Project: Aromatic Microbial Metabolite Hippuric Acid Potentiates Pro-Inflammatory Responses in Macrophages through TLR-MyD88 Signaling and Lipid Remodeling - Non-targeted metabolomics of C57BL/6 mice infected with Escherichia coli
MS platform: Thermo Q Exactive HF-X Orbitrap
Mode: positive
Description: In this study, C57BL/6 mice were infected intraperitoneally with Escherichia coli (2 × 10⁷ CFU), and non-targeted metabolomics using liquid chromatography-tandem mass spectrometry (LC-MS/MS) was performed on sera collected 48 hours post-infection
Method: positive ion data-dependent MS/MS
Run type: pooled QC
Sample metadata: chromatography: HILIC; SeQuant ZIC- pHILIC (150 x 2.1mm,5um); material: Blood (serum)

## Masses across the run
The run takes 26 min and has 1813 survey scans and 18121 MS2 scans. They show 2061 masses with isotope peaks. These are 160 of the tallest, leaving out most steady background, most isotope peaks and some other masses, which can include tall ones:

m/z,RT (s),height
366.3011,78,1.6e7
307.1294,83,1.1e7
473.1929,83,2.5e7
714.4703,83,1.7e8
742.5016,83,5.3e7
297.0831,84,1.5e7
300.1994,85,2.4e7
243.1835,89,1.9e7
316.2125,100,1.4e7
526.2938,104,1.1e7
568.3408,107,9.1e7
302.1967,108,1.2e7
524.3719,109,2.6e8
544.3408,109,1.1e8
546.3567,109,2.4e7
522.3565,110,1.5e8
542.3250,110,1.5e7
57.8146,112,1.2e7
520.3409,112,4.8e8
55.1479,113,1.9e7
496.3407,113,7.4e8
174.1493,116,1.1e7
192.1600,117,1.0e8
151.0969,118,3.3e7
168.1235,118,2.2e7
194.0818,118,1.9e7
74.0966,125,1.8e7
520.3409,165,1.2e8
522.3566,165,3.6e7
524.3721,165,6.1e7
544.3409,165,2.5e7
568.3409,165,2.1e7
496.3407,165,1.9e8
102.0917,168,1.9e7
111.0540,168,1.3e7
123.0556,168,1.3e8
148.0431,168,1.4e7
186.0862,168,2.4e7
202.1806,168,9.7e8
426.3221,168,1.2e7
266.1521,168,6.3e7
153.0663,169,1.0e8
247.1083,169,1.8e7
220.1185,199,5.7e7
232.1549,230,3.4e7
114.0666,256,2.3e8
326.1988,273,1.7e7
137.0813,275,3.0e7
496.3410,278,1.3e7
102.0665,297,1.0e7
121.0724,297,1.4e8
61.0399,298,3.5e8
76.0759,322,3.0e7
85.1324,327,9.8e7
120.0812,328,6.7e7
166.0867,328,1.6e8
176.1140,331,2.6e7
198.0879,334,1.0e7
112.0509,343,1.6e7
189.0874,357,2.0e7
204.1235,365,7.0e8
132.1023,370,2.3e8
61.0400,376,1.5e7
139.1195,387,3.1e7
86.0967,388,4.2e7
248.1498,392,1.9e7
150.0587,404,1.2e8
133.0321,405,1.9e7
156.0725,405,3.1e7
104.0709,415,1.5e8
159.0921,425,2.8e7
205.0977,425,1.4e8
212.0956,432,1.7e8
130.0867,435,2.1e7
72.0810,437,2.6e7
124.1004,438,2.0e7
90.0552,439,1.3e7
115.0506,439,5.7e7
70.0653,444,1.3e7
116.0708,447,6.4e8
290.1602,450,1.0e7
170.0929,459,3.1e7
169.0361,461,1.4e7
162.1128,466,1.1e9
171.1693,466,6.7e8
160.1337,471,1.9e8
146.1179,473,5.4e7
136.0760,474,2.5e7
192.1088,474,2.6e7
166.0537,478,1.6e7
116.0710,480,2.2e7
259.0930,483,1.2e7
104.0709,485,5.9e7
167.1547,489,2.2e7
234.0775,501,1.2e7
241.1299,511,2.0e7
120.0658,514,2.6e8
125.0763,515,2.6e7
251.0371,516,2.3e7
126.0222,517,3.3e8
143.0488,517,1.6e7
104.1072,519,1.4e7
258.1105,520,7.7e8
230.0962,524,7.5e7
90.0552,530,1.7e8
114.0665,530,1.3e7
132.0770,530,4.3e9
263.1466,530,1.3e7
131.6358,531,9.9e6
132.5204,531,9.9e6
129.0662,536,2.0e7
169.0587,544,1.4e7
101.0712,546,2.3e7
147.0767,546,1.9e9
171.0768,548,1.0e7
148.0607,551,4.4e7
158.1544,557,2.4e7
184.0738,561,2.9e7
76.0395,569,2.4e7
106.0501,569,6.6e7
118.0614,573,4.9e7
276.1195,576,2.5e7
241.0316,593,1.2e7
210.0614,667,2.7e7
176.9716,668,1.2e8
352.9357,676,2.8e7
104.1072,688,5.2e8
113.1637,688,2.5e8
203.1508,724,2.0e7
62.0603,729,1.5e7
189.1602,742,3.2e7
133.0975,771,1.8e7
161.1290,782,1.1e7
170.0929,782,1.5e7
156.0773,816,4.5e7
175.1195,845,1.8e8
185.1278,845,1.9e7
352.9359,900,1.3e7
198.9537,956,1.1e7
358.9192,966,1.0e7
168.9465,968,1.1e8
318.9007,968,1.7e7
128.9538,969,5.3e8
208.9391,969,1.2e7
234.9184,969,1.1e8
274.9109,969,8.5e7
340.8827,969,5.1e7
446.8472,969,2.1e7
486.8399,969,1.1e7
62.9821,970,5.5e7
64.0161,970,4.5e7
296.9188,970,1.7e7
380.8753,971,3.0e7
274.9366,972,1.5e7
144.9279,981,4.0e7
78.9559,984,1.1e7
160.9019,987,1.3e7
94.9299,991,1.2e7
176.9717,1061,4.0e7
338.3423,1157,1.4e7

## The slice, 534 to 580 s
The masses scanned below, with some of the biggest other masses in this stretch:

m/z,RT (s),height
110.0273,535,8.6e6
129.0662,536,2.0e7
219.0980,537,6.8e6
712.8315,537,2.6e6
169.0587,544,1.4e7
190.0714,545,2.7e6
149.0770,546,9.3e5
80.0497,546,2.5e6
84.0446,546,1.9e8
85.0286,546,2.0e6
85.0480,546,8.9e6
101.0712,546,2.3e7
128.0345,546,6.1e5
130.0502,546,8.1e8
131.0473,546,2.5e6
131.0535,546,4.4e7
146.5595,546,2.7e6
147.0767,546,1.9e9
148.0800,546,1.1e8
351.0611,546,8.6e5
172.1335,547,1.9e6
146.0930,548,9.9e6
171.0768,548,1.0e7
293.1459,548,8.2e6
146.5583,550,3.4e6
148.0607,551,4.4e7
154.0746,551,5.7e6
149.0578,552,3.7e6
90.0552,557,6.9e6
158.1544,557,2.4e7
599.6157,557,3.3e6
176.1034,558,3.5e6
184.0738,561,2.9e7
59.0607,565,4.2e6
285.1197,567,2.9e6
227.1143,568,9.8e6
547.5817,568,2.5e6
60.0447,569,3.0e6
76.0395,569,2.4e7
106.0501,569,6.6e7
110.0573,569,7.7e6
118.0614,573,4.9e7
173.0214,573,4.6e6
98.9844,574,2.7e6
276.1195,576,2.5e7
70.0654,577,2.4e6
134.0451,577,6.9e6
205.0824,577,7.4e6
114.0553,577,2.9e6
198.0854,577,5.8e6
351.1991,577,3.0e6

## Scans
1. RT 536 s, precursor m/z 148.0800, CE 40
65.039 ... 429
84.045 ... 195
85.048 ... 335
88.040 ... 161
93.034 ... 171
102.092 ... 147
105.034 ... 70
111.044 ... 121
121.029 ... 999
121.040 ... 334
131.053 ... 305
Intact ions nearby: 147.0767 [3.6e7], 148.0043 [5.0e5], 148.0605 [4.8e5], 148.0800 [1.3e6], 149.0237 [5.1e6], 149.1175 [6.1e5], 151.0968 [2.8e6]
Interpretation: Tentative composition C5H11N2O3+. The selected precursor is its M+1 isotope peak.

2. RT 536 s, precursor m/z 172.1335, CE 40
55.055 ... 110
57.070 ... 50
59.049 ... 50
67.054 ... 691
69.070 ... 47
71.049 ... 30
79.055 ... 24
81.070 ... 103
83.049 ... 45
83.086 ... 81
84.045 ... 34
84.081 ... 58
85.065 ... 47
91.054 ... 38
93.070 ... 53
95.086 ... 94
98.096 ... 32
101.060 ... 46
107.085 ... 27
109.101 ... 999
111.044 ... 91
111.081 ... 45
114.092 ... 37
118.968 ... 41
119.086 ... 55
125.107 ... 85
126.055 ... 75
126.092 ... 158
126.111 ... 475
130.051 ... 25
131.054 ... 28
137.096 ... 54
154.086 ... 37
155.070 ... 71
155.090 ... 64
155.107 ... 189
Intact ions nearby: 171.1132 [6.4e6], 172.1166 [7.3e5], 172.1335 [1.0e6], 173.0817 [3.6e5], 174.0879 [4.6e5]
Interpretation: Ion formula C9H18NO2+; adduct and structure open. (p = 1.00).
Fragment ions: 55.055 C4H7+ | 57.070 C4H9+ | 59.049 C3H7O+ | 67.054 C5H7+ | 69.070 C5H9+ | 81.070 C6H9+ | 83.049 C5H7O+ | 83.086 C6H11+ | 85.065 C5H9O+ | 93.070 C7H9+ | 95.086 C7H11+ | 101.060 C5H9O2+ | 109.101 C8H13+ | 111.081 C7H11O+ | 119.086 C9H11+ | 137.096 C9H13O+ | 155.107 C9H15O2+

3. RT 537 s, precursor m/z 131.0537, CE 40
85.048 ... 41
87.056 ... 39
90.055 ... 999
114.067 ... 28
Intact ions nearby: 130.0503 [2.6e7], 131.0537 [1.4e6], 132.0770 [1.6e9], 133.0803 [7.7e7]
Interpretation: Ion formula C5H8NO3+; adduct and structure open. The selected precursor is its M+1 isotope peak. (p = 0.91)

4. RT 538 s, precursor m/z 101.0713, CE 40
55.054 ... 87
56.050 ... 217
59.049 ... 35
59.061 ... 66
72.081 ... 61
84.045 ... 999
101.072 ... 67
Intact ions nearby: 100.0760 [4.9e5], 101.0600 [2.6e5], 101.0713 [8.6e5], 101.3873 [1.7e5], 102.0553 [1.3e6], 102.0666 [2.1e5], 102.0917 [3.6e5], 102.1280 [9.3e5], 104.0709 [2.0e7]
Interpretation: Ion formula C4H9N2O+; adduct and structure open. (p = 1.00).
Fragment ions: 56.050 C3H6N+ | 59.061 C2H7N2+ | 84.045 C4H6NO+ | 101.072 C4H9N2O+ (precursor)

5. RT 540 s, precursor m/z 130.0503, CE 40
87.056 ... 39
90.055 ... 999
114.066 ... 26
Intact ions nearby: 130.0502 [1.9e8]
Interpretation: Ion formula C5H8NO3+; adduct and structure open. This scan alone may not settle the call. (p = 0.98)

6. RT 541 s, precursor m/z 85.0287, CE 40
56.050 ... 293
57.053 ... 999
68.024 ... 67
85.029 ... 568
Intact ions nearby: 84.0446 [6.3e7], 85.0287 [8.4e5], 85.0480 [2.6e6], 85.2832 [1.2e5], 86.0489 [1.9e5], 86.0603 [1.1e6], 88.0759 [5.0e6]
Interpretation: Tentative composition C4H5O2+. The spectrum may be mixed.

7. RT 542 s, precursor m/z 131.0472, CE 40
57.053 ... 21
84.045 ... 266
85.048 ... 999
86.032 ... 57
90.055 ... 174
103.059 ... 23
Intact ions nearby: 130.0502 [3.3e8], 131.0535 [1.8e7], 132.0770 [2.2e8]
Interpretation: By mass alone: 84.045 C4H6NO+. Commonly read as 84.045 (glutamate or glutamine fragment), though other structures fit. The spectrum may be mixed.

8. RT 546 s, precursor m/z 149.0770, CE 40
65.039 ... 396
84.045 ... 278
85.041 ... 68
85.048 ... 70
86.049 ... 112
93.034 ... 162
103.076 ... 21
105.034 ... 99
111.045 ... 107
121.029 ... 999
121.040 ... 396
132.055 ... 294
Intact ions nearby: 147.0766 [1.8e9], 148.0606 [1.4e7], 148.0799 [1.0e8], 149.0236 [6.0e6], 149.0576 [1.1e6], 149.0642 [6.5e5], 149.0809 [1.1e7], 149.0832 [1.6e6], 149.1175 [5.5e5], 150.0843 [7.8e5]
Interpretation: No annotation. The spectrum may be mixed.

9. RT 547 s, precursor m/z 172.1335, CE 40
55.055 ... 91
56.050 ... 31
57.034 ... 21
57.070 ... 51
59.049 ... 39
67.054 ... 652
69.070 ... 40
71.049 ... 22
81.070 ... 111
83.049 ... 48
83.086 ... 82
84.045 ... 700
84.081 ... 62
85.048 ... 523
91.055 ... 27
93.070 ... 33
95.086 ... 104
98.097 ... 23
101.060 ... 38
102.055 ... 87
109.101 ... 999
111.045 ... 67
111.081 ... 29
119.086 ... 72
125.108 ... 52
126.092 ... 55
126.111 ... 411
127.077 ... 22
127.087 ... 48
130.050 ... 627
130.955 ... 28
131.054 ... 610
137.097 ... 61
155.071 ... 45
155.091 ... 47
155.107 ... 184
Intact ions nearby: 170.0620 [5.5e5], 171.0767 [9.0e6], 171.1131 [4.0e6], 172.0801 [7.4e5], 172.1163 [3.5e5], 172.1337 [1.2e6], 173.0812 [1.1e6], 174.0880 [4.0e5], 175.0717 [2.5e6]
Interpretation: Ion C9H18NO2+, likely [M+H]+ of C9H17NO2; structure open. (p = 0.73).
Fragment ions: 55.055 C4H7+ | 57.070 C4H9+ | 67.054 C5H7+ | 81.070 C6H9+ | 83.049 C5H7O+ | 83.086 C6H11+ | 84.045 C4H6NO+ | 84.081 C5H10N+ | 95.086 C7H11+ | 102.055 C4H8NO2+ | 109.101 C8H13+ | 119.086 C9H11+ | 126.092 C7H12NO+ | 137.097 C9H13O+ | 155.107 C9H15O2+

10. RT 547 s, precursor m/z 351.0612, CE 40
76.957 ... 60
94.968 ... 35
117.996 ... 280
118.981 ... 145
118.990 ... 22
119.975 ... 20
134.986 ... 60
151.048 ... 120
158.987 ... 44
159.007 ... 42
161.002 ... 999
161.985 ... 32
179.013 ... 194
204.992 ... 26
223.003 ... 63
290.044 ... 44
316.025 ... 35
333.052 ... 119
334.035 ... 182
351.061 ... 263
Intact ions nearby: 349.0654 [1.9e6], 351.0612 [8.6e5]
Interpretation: Tentative composition C16H13F2N2O3S+. (p = 0.58).
Fragment ions: 117.996 C3H4NO2S+ | 118.981 C3H3O3S+ | 134.986 C2H3N2O3S+ | 158.987 C4H3N2O3S+ | 161.002 C4H5N2O3S+ | 223.003 C11H5F2OS+ | 290.044 C15H10F2NOS+ | 333.052 C16H11F2N2O2S+ | 334.035 C16H10F2NO3S+ | 351.061 C16H13F2N2O3S+ (precursor)

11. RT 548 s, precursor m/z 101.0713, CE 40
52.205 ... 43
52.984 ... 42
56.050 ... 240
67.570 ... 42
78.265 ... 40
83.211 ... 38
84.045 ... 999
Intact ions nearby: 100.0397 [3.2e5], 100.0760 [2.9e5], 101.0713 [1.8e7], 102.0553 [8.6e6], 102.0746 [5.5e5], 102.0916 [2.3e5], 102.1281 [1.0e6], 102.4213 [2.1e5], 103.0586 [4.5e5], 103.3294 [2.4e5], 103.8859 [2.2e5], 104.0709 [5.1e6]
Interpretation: Ion formula C4H9N2O+; adduct and structure open. (p = 0.98).
Fragment ions: 56.050 C3H6N+ | 84.045 C4H6NO+

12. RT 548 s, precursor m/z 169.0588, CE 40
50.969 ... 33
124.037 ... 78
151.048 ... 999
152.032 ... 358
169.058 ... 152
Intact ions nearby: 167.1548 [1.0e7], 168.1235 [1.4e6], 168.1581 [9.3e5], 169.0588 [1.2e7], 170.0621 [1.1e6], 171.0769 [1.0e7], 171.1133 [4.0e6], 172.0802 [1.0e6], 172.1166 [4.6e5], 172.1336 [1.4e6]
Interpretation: [M+Na]+ of C5H10N2O3: Glutamine, NC(=O)CCC(N)C(=O)O. (p = 0.94). Likely class: Carboxylic acids and derivatives.
Fragment ions: 124.037 C4H7NNaO2+ | 151.048 C5H8N2NaO2+ | 152.032 C5H7NNaO3+ | 169.058 C5H10N2NaO3+ (precursor)
Candidates for C5H10N2O3 [M+Na]+, with the chance of each: Glutamine, NC(=O)CCC(N)C(=O)O 94% | other 6%

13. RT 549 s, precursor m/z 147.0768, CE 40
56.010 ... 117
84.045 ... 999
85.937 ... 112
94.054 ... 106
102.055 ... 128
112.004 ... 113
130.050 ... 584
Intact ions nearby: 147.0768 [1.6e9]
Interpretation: Appears at about the same time as scan 12, and the two masses fit one molecule, C5H10N2O3, as [M+Na]+ there and [M+H]+ here. [M+H]+ of C5H10N2O3, probably Glutamine, NC(=O)CCC(N)C(=O)O. (p = 0.90). Likely class: Carboxylic acids and derivatives.
Fragment ions: 84.045 C4H6NO+ | 102.055 C4H8NO2+ | 130.050 C5H8NO3+
Candidates for C5H10N2O3 [M+H]+, with the chance of each: Glutamine, NC(=O)CCC(N)C(=O)O 90% | other 10%

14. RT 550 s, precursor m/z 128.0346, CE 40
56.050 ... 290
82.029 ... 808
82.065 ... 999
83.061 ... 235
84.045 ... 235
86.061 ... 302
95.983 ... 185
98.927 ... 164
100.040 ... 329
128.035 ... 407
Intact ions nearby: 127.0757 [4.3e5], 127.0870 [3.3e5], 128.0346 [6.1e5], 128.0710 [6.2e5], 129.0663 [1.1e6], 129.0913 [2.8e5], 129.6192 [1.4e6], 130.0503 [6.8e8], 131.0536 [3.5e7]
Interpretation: Ion formula C5H6NO3+; adduct and structure open. The spectrum may be mixed.

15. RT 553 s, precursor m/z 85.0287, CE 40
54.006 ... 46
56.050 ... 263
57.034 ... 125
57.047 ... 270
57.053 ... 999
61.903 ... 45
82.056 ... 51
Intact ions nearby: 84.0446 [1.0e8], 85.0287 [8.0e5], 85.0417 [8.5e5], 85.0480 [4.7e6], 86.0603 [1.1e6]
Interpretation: Ion C4H5O2+, likely [M+H]+ of C4H4O2; structure open. The spectrum may be mixed.

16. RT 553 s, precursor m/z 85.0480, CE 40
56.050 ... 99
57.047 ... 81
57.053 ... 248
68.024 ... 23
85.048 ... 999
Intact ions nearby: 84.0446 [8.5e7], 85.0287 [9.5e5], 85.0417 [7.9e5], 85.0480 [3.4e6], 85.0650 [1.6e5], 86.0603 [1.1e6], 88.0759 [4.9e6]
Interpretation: Ion formula C4H6NO+; adduct and structure open. The selected precursor is its M+1 isotope peak.

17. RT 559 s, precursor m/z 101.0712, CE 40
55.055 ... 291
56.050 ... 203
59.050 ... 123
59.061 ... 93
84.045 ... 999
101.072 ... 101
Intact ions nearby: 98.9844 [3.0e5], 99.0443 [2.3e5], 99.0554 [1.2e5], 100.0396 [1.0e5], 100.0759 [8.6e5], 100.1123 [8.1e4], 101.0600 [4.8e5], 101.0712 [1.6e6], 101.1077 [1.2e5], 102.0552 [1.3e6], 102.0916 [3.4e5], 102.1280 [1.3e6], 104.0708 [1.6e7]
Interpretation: Ion C4H9N2O+, likely [M+H]+ of C4H8N2O; structure open. (p = 0.89).
Fragment ions: 56.050 C3H6N+ | 59.050 C3H7O+ | 59.061 C2H7N2+ | 84.045 C4H6NO+ | 101.072 C4H9N2O+ (precursor)

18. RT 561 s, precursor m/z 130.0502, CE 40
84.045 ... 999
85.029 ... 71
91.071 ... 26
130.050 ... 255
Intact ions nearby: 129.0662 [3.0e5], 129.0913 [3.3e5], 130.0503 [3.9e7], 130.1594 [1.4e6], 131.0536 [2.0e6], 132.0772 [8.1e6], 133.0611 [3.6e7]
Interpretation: Ion formula C5H8NO3+; adduct and structure open. (p = 1.00).
Fragment ions: 84.045 C4H6NO+ | 85.029 C4H5O2+ | 130.050 C5H8NO3+ (precursor)

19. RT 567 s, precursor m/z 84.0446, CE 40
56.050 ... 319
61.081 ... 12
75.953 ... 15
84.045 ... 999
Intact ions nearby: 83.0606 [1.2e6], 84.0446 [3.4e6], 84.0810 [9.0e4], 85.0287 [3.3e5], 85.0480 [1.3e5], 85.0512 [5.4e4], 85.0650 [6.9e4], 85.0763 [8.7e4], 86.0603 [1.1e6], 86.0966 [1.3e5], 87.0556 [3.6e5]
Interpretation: Appears at about the same time as scan 17, and together they fit one molecule, C4H8N2O, as [M+H]+ there and [M+H-NH3]+ here. The ion is then C4H6NO+.
Fragment ions: 56.050 C3H6N+ | 84.045 C4H6NO+ (precursor)
Candidates for C4H5NO [M+H]+, with the chance of each: 3-methylideneazetidin-2-one, C=C1CNC1=O 6% | allyl isocyanate, C=CCN=C=O 3% | 3-ethenylaziridin-2-one, C=CC1NC1=O 3% | other 88%

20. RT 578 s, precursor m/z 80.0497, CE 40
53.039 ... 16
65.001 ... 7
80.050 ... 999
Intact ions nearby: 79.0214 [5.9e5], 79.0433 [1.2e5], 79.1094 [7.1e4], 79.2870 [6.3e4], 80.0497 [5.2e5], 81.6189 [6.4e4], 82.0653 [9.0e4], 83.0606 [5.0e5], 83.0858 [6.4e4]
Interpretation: Ion formula C5H6N+; adduct and structure open. Possibly formed in the source. (p = 0.96).
Fragment ions: 53.039 C4H5+ | 80.050 C5H6N+ (precursor)

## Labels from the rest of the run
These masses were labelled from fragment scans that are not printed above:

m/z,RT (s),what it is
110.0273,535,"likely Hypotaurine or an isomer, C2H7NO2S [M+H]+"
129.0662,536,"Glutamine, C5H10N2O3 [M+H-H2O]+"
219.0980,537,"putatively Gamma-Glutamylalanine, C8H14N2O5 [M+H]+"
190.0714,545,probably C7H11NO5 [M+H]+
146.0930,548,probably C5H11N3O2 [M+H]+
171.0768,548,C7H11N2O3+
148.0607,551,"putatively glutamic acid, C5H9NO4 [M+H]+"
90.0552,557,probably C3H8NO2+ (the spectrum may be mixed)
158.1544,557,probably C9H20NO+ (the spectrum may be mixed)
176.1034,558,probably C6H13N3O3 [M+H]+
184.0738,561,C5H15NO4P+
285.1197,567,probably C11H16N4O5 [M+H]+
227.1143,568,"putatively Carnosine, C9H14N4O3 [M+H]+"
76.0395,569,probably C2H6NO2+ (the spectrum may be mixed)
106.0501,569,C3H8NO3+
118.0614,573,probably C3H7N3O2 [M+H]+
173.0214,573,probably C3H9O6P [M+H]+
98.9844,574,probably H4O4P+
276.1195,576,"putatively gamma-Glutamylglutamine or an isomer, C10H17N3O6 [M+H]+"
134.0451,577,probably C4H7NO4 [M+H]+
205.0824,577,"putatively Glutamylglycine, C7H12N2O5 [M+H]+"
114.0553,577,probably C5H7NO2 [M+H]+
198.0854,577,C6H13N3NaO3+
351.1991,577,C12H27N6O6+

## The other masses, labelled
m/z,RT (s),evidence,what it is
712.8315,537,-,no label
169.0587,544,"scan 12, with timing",probably [M+Na]+ of the molecule that gives 147.0767 (likely Glutamine)
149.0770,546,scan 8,no label
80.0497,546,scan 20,probably C5H6N+
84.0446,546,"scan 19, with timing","C4H6NO+, probably an in-source fragment of the molecule that gives 147.0767 (likely Glutamine)"
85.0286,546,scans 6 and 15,probably C4H4O2 [M+H]+ (the spectrum may be mixed)
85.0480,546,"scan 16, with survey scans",probably an isotope peak of 84.0446
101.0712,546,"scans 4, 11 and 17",probably C4H8N2O [M+H]+
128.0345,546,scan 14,probably C5H6NO3+ (the spectrum may be mixed)
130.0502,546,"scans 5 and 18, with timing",probably [M+H-NH3]+ of the molecule that gives 147.0767 (likely Glutamine)
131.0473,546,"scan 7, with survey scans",probably an isotope peak of 130.0502
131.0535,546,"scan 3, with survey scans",probably an isotope peak of 130.0502
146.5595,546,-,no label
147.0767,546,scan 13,"likely Glutamine, C5H10N2O3 [M+H]+"
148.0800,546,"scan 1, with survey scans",probably an isotope peak of 147.0767
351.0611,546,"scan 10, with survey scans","probably an isotope peak of 349.0656, and not the ion that its scan alone suggests"
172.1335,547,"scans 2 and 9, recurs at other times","probably C9H17NO2 [M+H]+ (perhaps background, or a peak's tail)"
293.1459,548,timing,probably [2M+H]+ of the molecule that gives 147.0767 (likely Glutamine)
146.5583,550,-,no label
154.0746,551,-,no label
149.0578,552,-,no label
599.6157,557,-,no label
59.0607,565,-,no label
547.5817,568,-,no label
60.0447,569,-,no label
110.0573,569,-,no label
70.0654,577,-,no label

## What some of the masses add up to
- At 546 s, 5 masses probably come from one molecule, likely Glutamine (C5H10N2O3): 147.0767 [M+H]+, 169.0587 [M+Na]+, 293.1459 [2M+H]+, 130.0502 [M+H-NH3]+ and 84.0446 fragment.